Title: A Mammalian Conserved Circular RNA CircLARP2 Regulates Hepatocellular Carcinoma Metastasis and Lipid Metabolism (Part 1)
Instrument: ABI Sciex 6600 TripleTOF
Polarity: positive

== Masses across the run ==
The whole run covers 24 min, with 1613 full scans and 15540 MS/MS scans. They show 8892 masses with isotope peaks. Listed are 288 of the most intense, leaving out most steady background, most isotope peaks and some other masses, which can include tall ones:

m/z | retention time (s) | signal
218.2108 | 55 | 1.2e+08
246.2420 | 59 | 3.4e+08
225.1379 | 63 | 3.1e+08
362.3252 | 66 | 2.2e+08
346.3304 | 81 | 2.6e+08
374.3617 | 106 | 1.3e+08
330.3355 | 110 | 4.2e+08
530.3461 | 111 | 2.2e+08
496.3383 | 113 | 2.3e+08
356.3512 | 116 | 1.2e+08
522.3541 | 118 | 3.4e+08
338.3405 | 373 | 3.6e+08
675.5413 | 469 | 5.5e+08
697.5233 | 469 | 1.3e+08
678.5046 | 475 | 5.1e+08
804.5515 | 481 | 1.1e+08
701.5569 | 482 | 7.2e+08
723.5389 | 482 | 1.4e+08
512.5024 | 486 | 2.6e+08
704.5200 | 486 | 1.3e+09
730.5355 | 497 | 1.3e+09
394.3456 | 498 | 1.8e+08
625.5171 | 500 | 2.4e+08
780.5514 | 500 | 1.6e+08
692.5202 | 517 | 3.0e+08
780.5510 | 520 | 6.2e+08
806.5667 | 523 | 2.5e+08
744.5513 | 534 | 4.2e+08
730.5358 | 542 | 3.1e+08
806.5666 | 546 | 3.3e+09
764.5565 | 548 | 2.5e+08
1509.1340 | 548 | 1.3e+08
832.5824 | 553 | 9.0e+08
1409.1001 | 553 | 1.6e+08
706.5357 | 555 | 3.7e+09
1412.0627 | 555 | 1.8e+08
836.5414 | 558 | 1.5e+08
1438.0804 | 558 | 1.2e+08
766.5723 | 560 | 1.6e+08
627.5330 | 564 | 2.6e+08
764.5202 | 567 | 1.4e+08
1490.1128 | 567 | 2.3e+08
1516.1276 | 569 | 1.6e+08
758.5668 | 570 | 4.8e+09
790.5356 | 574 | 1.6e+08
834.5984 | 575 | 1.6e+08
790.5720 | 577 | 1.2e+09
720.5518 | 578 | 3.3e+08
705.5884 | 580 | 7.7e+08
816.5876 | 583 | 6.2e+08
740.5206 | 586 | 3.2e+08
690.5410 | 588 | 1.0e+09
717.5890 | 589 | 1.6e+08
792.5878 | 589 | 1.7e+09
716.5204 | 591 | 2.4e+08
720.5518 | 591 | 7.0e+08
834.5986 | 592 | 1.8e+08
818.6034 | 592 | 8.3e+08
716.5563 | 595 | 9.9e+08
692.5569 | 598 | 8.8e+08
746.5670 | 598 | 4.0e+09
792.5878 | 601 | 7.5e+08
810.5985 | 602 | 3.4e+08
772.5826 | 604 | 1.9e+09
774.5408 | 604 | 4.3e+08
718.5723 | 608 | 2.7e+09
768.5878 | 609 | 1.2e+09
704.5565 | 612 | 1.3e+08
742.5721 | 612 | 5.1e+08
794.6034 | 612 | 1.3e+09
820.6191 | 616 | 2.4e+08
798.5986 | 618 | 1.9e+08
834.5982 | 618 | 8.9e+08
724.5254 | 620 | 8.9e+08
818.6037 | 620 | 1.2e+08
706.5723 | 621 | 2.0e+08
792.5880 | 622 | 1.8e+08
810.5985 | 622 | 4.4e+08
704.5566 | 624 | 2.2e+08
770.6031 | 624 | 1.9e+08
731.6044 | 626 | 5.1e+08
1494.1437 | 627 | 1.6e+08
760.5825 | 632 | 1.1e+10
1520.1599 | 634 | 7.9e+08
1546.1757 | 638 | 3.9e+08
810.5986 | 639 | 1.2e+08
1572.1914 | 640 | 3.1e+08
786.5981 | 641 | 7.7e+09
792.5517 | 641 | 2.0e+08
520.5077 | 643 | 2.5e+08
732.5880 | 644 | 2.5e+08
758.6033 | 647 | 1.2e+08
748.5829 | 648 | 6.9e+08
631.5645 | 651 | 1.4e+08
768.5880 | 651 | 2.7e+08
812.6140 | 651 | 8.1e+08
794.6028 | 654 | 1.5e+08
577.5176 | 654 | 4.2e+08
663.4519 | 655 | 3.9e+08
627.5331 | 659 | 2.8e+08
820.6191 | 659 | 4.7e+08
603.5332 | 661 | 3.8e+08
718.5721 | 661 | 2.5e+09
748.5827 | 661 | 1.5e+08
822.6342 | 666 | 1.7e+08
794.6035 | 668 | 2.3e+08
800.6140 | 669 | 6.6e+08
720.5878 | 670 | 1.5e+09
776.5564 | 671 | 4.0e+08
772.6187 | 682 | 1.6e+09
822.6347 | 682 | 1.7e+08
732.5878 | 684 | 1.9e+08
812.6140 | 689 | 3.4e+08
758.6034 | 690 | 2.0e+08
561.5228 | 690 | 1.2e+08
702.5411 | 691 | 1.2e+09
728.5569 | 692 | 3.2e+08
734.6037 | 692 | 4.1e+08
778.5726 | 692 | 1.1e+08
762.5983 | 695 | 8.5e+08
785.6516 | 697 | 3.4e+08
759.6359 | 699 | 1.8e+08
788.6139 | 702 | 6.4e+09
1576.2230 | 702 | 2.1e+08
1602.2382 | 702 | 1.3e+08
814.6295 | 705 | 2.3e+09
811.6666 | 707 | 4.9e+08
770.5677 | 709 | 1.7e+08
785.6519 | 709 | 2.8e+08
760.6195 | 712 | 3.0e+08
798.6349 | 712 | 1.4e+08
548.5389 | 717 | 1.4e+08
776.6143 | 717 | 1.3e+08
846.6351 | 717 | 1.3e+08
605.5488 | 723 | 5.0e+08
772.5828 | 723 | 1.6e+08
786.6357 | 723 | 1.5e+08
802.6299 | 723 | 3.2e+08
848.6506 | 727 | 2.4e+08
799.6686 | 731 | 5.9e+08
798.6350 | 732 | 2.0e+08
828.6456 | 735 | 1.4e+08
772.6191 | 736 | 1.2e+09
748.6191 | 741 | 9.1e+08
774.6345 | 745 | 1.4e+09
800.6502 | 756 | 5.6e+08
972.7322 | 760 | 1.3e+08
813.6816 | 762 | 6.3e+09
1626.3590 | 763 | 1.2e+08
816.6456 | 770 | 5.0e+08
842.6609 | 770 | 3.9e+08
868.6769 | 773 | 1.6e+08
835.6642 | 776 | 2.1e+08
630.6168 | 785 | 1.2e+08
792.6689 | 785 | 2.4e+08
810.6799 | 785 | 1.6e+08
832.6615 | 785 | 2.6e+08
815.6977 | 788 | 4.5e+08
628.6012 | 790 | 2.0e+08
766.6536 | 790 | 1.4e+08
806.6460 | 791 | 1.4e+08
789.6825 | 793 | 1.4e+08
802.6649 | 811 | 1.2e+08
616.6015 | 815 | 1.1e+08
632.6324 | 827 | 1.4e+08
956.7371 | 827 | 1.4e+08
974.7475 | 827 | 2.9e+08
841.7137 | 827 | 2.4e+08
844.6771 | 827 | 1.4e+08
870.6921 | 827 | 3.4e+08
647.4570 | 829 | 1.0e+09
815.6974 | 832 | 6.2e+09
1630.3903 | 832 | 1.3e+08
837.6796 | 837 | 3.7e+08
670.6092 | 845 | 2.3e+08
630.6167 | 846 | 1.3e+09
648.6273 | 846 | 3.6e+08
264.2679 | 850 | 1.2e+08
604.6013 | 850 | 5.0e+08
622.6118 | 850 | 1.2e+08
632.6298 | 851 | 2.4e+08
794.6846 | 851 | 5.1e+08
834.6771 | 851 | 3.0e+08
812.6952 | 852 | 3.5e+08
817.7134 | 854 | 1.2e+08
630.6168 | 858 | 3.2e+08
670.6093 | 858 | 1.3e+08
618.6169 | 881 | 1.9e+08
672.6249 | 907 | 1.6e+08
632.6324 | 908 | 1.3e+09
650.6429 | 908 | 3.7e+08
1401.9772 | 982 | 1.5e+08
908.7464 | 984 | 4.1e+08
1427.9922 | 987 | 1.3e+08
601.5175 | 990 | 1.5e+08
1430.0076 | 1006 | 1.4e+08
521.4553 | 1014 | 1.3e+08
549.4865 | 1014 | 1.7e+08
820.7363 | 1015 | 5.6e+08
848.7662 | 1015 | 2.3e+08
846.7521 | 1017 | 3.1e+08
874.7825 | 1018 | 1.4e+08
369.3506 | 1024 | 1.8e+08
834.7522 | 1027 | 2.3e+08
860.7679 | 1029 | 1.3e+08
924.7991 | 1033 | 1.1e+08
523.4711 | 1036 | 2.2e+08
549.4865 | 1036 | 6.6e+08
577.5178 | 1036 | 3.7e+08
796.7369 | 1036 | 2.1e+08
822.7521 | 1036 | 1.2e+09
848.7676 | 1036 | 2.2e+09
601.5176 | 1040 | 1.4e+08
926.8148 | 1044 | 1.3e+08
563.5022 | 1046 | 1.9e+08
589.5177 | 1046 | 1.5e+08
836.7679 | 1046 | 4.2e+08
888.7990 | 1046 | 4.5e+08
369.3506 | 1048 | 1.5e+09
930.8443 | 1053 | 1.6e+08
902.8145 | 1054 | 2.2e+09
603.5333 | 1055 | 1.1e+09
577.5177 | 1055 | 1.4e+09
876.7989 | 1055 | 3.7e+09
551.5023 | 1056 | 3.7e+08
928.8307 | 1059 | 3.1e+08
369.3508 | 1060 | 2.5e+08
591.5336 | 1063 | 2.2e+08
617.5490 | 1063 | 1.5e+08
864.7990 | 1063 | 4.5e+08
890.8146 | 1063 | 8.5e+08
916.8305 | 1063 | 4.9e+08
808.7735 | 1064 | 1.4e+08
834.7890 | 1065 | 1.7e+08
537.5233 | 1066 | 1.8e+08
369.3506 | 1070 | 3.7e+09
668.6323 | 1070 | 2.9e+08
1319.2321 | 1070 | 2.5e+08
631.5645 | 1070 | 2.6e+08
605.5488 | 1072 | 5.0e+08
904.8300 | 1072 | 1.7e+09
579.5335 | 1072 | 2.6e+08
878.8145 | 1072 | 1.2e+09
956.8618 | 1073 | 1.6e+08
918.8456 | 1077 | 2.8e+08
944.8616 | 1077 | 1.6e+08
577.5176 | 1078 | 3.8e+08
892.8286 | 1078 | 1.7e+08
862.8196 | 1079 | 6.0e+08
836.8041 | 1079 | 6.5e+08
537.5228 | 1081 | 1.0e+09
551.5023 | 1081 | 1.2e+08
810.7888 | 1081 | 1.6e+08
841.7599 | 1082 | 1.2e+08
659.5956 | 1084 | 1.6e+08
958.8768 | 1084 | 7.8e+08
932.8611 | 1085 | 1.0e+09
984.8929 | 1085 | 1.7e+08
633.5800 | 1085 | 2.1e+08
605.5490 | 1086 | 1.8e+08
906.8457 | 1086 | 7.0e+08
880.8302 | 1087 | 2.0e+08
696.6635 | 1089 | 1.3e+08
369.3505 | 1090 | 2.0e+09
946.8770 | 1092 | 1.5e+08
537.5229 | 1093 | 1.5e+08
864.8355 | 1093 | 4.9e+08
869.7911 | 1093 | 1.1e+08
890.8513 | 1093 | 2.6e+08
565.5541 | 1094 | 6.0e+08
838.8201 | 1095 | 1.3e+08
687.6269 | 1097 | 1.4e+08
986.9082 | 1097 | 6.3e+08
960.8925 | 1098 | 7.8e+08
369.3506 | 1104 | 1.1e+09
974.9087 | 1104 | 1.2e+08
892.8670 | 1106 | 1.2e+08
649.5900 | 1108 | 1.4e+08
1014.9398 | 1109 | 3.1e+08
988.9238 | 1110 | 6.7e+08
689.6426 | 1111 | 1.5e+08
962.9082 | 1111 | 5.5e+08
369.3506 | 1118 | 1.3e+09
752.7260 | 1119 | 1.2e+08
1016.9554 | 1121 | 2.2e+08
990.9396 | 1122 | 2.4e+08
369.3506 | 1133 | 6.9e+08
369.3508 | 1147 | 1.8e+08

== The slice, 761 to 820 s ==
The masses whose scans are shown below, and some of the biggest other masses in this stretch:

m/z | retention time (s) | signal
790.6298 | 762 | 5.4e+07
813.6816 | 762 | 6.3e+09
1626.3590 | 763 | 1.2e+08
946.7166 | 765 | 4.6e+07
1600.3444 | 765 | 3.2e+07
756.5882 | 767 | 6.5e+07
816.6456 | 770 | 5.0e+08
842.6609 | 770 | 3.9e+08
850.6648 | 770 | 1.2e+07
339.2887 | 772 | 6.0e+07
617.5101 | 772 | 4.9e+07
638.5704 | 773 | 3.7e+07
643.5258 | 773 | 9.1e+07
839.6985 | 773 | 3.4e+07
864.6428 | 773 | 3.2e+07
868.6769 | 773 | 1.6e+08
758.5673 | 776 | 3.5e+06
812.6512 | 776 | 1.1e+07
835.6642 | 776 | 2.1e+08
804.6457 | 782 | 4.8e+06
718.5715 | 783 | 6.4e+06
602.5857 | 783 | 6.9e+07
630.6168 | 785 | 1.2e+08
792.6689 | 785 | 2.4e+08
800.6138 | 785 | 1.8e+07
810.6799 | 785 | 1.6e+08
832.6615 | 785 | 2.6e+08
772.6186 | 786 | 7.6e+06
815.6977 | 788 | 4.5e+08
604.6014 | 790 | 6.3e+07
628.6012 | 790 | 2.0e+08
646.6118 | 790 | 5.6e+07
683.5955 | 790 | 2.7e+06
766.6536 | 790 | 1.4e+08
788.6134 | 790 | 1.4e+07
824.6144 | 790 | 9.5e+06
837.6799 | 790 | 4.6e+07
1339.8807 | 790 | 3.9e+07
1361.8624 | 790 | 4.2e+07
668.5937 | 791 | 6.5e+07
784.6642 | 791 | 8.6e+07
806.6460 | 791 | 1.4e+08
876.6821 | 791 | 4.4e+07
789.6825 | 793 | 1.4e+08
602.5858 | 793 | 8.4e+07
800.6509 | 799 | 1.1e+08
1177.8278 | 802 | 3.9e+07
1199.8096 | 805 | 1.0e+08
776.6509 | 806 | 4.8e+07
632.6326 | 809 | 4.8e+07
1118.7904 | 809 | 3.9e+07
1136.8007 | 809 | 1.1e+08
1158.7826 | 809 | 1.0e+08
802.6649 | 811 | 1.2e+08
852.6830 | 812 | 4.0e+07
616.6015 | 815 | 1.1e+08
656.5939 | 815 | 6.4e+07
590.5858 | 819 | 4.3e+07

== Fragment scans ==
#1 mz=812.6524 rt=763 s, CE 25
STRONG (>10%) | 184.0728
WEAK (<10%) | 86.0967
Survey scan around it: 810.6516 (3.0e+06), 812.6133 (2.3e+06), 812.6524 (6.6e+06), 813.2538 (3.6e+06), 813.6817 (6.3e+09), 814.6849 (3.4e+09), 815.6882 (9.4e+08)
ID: Ion formula probably C47H91NO7P+.
Peak formulas, by exact mass:
- 86.0967 C5H12N+
- 184.0728 C5H15NO4P+

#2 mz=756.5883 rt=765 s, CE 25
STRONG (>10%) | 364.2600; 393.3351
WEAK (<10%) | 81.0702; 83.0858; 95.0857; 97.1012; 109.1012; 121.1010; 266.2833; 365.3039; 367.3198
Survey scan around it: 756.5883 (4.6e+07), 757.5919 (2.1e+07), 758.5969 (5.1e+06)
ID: The ion is C43H83NO7P+.

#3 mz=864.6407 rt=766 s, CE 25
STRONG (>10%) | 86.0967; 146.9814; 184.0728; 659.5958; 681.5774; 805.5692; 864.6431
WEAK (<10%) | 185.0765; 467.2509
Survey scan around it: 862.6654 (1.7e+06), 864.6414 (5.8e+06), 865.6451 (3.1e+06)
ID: C48H92NNaO8P+; most likely C48H92NO8P as [M+Na]+. No structure assigned.
Peak formulas, by exact mass:
- 86.0967 C5H12N+
- 146.9814 C2H5NaO4P+
- 864.6431 C48H92NNaO8P+ (precursor)

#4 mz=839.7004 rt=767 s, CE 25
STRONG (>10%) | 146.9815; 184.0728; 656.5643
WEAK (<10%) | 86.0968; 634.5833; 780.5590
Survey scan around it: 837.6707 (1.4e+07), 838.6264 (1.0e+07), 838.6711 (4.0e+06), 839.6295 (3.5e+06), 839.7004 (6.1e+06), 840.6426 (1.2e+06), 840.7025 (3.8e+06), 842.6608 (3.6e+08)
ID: C49H96N2O6P+; most likely C49H95N2O6P as [M+H]+. No structure assigned.
Peak formulas, by exact mass:
- 86.0968 C5H12N+
- 184.0728 C5H15NO4P+

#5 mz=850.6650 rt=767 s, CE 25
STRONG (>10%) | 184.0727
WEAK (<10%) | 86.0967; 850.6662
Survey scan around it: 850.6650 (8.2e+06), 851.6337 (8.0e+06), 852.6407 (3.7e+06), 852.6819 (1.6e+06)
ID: Probably PC O-42:5, C50H92NO7P, as [M+H]+.
Peak formulas, by exact mass:
- 184.0727 C5H15NO4P+
- 850.6662 C50H93NO7P+ (precursor)

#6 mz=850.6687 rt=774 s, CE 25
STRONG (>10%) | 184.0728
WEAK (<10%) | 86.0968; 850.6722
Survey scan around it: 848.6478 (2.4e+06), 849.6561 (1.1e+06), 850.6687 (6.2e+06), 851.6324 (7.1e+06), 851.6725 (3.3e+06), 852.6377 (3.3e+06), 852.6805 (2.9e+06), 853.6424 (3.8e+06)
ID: Probably PC O-42:5, C50H92NO7P, as [M+H]+.
Peak formulas, by exact mass:
- 184.0728 C5H15NO4P+
- 850.6722 C50H93NO7P+ (precursor)

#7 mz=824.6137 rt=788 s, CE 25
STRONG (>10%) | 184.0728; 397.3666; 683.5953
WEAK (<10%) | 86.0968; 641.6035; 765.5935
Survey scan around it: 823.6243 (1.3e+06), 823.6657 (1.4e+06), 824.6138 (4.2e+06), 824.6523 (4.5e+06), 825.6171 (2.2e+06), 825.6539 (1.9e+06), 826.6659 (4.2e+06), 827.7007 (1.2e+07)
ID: The ion is C47H87NO8P+.
Peak formulas, by exact mass:
- 86.0968 C5H12N+
- 184.0728 C5H15NO4P+
- 397.3666 C25H49O3+
- 683.5953 C45H79O4+ (C2H8NO4P lost)

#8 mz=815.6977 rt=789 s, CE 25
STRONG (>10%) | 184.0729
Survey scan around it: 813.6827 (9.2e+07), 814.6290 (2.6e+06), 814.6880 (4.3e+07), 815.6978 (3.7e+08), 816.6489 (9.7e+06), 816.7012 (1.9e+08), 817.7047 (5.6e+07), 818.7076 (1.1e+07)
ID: C47H96N2O6P+; most likely C47H95N2O6P as [M+H]+. No structure assigned.
Peak formulas, by exact mass:
- 184.0729 C5H15NO4P+

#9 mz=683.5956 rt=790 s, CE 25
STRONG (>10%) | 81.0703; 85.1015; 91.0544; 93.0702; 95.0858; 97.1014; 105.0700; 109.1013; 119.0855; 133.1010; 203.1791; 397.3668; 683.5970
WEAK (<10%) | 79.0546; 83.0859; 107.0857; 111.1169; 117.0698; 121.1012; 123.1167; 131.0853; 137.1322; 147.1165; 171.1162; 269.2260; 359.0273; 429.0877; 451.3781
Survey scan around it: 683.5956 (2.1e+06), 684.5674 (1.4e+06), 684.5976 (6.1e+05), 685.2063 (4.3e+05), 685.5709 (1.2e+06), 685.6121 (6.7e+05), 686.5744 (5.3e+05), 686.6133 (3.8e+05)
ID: Precursor ion composition C45H79O4+; no structure assigned.
Peak formulas, by exact mass:
- 79.0546 C6H7+
- 81.0703 C6H9+
- 83.0859 C6H11+
- 85.1015 C6H13+
- 91.0544 C7H7+
- 93.0702 C7H9+
- 95.0858 C7H11+
- 97.1014 C7H13+
- 105.0700 C8H9+
- 107.0857 C8H11+
- 109.1013 C8H13+
- 111.1169 C8H15+
- 117.0698 C9H9+
- 119.0855 C9H11+
- 121.1012 C9H13+
- 123.1167 C9H15+
- 131.0853 C10H11+
- 133.1010 C10H13+
- 137.1322 C10H17+
- 147.1165 C11H15+
- 171.1162 C13H15+
- 203.1791 C15H23+
- 269.2260 C20H29+
- 397.3668 C25H49O3+
- 451.3781 C28H51O4+
- 683.5970 C45H79O4+ (precursor)

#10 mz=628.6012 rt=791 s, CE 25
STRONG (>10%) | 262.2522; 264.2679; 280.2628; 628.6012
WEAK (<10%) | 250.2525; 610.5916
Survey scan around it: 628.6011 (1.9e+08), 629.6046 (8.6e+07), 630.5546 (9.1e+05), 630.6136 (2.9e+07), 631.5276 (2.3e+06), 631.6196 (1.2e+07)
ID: The ion is C42H78NO2+.
Peak formulas, by exact mass:
- 250.2525 C17H32N+
- 262.2522 C18H32N+
- 264.2679 C18H34N+
- 280.2628 C18H34NO+
- 610.5916 C42H76NO+ (H2O lost)
- 628.6012 C42H78NO2+ (precursor)

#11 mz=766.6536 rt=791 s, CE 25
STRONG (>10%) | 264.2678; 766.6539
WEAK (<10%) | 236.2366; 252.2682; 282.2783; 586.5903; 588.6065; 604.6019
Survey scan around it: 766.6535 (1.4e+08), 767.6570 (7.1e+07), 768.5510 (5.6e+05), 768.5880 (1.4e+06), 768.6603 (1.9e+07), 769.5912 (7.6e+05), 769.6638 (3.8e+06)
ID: C46H88NO7+; most likely C46H89NO8 as [M+H-H2O]+. No structure assigned.
Peak formulas, by exact mass:
- 252.2682 C17H34N+
- 264.2678 C18H34N+
- 282.2783 C18H36NO+
- 588.6065 C40H78NO+ (C6H10O6 lost)
- 604.6019 C40H78NO2+ (C6H10O5 lost)
- 766.6539 C46H88NO7+ (precursor)

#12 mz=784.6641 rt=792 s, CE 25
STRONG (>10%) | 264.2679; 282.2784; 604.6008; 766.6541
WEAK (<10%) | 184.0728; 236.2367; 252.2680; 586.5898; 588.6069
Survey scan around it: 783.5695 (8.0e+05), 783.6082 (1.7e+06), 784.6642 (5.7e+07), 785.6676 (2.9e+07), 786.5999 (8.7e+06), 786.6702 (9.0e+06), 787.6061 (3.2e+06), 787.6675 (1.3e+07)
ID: Comes out with scan 11, and together they fit one molecule, C46H89NO8, as [M+H-H2O]+ there and [M+H]+ here. The fragments point to hexosylceramide: HexCer 18:1;O2/22:0, C46H89NO8, [M+H]+.
Peak formulas, by exact mass:
- 236.2367 C16H30N+
- 252.2680 C17H34N+
- 264.2679 C18H34N+
- 282.2784 C18H36NO+
- 766.6541 C46H88NO7+ (H2O lost)

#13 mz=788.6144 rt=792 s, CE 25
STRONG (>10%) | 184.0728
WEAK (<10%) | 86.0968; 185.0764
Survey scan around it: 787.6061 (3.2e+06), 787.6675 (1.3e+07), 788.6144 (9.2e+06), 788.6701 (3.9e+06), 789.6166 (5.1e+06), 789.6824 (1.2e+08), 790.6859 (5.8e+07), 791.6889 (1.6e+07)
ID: C44H87NO8P+; most likely C44H86NO8P as [M+H]+. No structure assigned. Likely class: Glycerophospholipids.
Peak formulas, by exact mass:
- 184.0728 C5H15NO4P+

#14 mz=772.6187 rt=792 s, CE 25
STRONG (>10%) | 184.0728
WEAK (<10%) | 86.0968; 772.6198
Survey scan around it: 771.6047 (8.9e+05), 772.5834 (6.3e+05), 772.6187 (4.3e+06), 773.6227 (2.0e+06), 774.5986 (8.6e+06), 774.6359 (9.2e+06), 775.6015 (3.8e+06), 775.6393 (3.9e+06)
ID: Lipid PC O-36:2 (C44H86NO7P, [M+H]+); chains and positions are not fixed.
Peak formulas, by exact mass:
- 184.0728 C5H15NO4P+
- 772.6198 C44H87NO7P+ (precursor)

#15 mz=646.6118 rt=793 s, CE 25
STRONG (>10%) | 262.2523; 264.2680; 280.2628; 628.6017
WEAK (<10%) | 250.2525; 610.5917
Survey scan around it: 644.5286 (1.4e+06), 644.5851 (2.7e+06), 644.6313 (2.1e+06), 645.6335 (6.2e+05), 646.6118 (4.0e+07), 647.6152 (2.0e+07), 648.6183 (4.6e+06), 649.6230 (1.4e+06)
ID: Lipid Cer 42:3;O2 (C42H79NO3, [M+H]+); chains and positions are not fixed.
Peak formulas, by exact mass:
- 250.2525 C17H32N+
- 262.2523 C18H32N+
- 264.2680 C18H34N+
- 280.2628 C18H34NO+
- 610.5917 C42H76NO+ (2 H2O lost)
- 628.6017 C42H78NO2+ (H2O lost)

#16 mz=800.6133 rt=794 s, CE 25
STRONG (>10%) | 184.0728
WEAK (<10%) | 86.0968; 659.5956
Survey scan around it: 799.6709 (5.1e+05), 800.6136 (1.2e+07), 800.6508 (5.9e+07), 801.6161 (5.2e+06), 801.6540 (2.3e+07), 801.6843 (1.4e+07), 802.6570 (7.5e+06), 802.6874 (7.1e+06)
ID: The ion is C45H87NO8P+.
Peak formulas, by exact mass:
- 184.0728 C5H15NO4P+
- 659.5956 C43H79O4+ (C2H8NO4P lost)

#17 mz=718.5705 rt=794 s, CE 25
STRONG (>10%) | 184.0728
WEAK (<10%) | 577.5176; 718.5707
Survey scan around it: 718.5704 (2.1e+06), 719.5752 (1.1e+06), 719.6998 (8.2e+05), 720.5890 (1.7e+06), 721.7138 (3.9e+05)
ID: Lipid: PC O-32:1 (C40H80NO7P, [M+H]+).
Peak formulas, by exact mass:
- 184.0728 C5H15NO4P+
- 577.5176 C37H69O4+
- 718.5707 C40H81NO7P+ (precursor)

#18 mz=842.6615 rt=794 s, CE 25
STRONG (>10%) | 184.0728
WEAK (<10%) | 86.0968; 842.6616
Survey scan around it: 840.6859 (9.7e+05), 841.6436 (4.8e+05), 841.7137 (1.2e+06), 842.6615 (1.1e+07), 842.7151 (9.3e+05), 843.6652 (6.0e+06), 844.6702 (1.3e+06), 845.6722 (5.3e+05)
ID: This mass peaks at the same time as that of scan 3, and together they fit one molecule, C48H92NO8P, as [M+Na]+ there and [M+H]+ here. The ion is then C48H93NO8P+.
Peak formulas, by exact mass:
- 184.0728 C5H15NO4P+
- 842.6616 C48H93NO8P+ (precursor)

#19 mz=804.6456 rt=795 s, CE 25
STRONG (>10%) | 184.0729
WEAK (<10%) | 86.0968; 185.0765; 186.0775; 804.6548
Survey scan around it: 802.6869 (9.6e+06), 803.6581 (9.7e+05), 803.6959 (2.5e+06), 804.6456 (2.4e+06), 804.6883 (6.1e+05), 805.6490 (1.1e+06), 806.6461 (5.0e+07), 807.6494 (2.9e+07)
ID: [M+H]+ of PC 37:0, C45H90NO8P (rule-based lipid annotation).
Peak formulas, by exact mass:
- 184.0729 C5H15NO4P+
- 804.6548 C45H91NO8P+ (precursor)

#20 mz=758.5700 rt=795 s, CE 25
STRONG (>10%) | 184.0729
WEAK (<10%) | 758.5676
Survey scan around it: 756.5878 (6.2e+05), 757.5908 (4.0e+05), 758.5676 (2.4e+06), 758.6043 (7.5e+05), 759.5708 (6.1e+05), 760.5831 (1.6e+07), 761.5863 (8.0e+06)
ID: PC 34:2, C42H80NO8P, [M+H]+; phosphatidylcholine by its class-specific fragments.
Peak formulas, by exact mass:
- 184.0729 C5H15NO4P+
- 758.5676 C42H81NO8P+ (precursor)

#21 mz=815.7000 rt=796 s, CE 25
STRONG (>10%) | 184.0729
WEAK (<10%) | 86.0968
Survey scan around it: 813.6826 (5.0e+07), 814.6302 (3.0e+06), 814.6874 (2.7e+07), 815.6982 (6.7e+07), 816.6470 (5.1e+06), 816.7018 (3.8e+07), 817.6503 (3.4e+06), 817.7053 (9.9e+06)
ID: Lipid SM 42:1;O2 (C47H95N2O6P, [M+H]+); chains and positions are not fixed.
Peak formulas, by exact mass:
- 184.0729 C5H15NO4P+

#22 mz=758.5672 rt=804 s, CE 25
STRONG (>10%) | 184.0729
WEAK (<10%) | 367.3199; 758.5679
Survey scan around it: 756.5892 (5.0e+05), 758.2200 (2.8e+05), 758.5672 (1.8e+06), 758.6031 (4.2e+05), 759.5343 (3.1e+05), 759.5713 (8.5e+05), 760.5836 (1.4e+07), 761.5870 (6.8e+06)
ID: phosphatidylcholine; PC 34:2; C42H80NO8P; [M+H]+.
Peak formulas, by exact mass:
- 184.0729 C5H15NO4P+
- 758.5679 C42H81NO8P+ (precursor)

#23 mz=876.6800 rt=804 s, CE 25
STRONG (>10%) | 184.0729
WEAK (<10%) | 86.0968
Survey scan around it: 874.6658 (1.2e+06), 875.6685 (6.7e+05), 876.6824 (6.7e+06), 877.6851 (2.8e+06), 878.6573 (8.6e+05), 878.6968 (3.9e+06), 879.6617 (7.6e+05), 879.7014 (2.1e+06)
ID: Level 3: PC O-44:6 | C52H94NO7P | [M+H]+.
Peak formulas, by exact mass:
- 184.0729 C5H15NO4P+

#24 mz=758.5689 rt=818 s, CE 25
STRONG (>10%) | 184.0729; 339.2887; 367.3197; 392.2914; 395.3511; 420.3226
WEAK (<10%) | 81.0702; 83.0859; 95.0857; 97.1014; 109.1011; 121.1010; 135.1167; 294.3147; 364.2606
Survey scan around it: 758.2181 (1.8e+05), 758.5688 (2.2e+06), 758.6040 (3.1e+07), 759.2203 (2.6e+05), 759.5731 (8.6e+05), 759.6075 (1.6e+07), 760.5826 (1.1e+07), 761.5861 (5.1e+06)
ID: Ion formula probably C42H81NO8P+.
Peak formulas, by exact mass:
- 81.0702 C6H9+
- 83.0859 C6H11+
- 95.0857 C7H11+
- 97.1014 C7H13+
- 184.0729 C5H15NO4P+
- 294.3147 C20H40N+
- 339.2887 C21H39O3+
- 364.2606 C18H39NO4P+
- 367.3197 C23H43O3+
- 392.2914 C20H43NO4P+
- 395.3511 C25H47O3+
- 420.3226 C22H47NO4P+

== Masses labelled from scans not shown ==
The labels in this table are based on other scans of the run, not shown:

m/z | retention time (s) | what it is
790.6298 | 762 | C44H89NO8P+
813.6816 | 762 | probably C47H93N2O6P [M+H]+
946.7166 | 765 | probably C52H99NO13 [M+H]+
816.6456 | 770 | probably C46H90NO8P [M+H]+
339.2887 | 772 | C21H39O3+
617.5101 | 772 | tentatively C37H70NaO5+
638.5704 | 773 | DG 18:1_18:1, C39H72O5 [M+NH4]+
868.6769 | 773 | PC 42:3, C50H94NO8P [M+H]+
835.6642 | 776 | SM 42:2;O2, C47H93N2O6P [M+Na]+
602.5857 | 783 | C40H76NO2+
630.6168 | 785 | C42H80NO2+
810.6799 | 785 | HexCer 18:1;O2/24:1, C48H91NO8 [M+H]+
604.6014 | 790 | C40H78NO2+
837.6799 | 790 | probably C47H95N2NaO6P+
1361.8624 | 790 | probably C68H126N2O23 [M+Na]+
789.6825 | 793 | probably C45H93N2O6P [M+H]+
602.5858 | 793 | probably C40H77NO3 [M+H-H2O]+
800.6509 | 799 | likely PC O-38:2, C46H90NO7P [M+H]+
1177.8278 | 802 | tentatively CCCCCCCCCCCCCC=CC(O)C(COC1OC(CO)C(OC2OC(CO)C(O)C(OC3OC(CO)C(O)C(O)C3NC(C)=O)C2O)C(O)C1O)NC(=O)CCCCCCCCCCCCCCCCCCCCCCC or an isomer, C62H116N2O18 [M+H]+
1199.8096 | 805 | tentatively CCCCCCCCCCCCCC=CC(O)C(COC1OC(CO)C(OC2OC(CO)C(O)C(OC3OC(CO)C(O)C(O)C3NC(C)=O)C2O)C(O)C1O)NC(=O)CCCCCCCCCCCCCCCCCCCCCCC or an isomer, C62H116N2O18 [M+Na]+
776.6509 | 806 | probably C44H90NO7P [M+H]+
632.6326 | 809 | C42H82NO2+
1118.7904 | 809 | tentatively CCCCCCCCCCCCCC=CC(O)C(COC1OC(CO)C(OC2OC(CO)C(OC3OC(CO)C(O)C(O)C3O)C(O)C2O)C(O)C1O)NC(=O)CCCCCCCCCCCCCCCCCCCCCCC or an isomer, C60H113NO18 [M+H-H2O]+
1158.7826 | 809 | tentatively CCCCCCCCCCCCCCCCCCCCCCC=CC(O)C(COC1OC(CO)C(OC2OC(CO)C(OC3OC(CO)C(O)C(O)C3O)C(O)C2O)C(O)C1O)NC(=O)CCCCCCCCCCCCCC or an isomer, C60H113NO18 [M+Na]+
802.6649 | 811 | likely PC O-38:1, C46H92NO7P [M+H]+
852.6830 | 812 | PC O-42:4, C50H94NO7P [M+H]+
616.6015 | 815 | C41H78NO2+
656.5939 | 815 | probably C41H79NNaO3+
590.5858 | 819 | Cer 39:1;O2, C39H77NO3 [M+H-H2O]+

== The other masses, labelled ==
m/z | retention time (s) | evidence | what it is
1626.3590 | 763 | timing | probably [2M+H]+ of the molecule that gives 813.6816 (C47H93N2O6P)
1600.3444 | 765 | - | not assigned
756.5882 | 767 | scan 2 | probably C43H83NO7P+
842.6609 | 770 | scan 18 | probably C48H92NO8P [M+H]+
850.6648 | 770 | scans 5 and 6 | likely PC O-42:5, C50H92NO7P [M+H]+
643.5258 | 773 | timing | probably [M+Na]+ of the molecule that gives 638.5704 (DG 18:1_18:1)
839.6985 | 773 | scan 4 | probably C49H95N2O6P [M+H]+
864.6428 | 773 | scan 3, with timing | probably [M+Na]+ of the molecule that gives 842.6609 (C48H92NO8P)
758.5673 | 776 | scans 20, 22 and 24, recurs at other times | PC 34:2, C42H80NO8P [M+H]+ (perhaps background, or a peak's tail)
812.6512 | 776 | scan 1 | tentatively C47H91NO7P+
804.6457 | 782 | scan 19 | PC 37:0, C45H90NO8P [M+H]+
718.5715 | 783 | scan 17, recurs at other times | PC O-32:1, C40H80NO7P [M+H]+ (perhaps background, or a peak's tail)
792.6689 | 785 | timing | probably [M+H-H2O]+ of the molecule that gives 810.6799 (HexCer 18:1;O2/24:1)
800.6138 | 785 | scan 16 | C45H87NO8P+
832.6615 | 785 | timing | probably [M+Na]+ of the molecule that gives 810.6799 (HexCer 18:1;O2/24:1)
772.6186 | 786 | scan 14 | PC O-36:2, C44H86NO7P [M+H]+
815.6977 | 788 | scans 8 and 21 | SM 42:1;O2, C47H95N2O6P [M+H]+
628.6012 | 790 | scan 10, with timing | probably [M+H-H2O]+ of the molecule that gives 646.6118 (Cer 42:3;O2)
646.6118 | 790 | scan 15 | Cer 42:3;O2, C42H79NO3 [M+H]+
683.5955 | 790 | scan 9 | C45H79O4+
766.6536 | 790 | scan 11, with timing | probably [M+H-H2O]+ of the molecule that gives 784.6642 (HexCer 18:1;O2/22:0)
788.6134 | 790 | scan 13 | probably C44H86NO8P [M+H]+
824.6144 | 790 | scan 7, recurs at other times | C47H87NO8P+ (perhaps background, or a peak's tail)
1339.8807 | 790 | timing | probably [M+H]+ of the molecule that gives 1361.8624 (C68H126N2O23)
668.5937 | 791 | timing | probably [M+Na]+ of the molecule that gives 646.6118 (Cer 42:3;O2)
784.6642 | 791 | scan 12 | HexCer 18:1;O2/22:0, C46H89NO8 [M+H]+
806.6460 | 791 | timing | probably [M+Na]+ of the molecule that gives 784.6642 (HexCer 18:1;O2/22:0)
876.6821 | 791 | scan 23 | PC O-44:6, C52H94NO7P [M+H]+
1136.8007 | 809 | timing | probably [M+H]+ of the molecule that gives 1158.7826 (C60H113NO18)

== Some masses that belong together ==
- At 762 s, 2 masses probably come from one molecule, C47H93N2O6P: 813.6816 [M+H]+ and 1626.3590 [2M+H]+.
- At 770 s, 2 masses probably come from one molecule, C48H92NO8P: 842.6609 [M+H]+ and 864.6428 [M+Na]+.
- At 773 s, 2 masses probably come from one molecule, DG 18:1_18:1 (C39H72O5): 638.5704 [M+NH4]+ and 643.5258 [M+Na]+.
- At 785 s, 3 masses probably come from one molecule, HexCer 18:1;O2/24:1 (C48H91NO8): 810.6799 [M+H]+, 832.6615 [M+Na]+ and 792.6689 [M+H-H2O]+.
- At 790 s, 3 masses probably come from one molecule, Cer 42:3;O2 (C42H79NO3): 646.6118 [M+H]+, 668.5937 [M+Na]+ and 628.6012 [M+H-H2O]+.
- At 790 s, 2 masses probably come from one molecule, C68H126N2O23: 1361.8624 [M+Na]+ and 1339.8807 [M+H]+.
- At 791 s, 3 masses probably come from one molecule, HexCer 18:1;O2/22:0 (C46H89NO8): 784.6642 [M+H]+, 806.6460 [M+Na]+ and 766.6536 [M+H-H2O]+.
- At 809 s, 2 masses probably come from one molecule, tentatively CCCCCCCCCCCCCCCCCCCCCCC=CC(O)C(COC1OC(CO)C(OC2OC(CO)C(OC3OC(CO)C(O)C(O)C3O)C(O)C2O)C(O)C1O)NC(=O)CCCCCCCCCCCCCC or an isomer (C60H113NO18): 1158.7826 [M+Na]+ and 1136.8007 [M+H]+.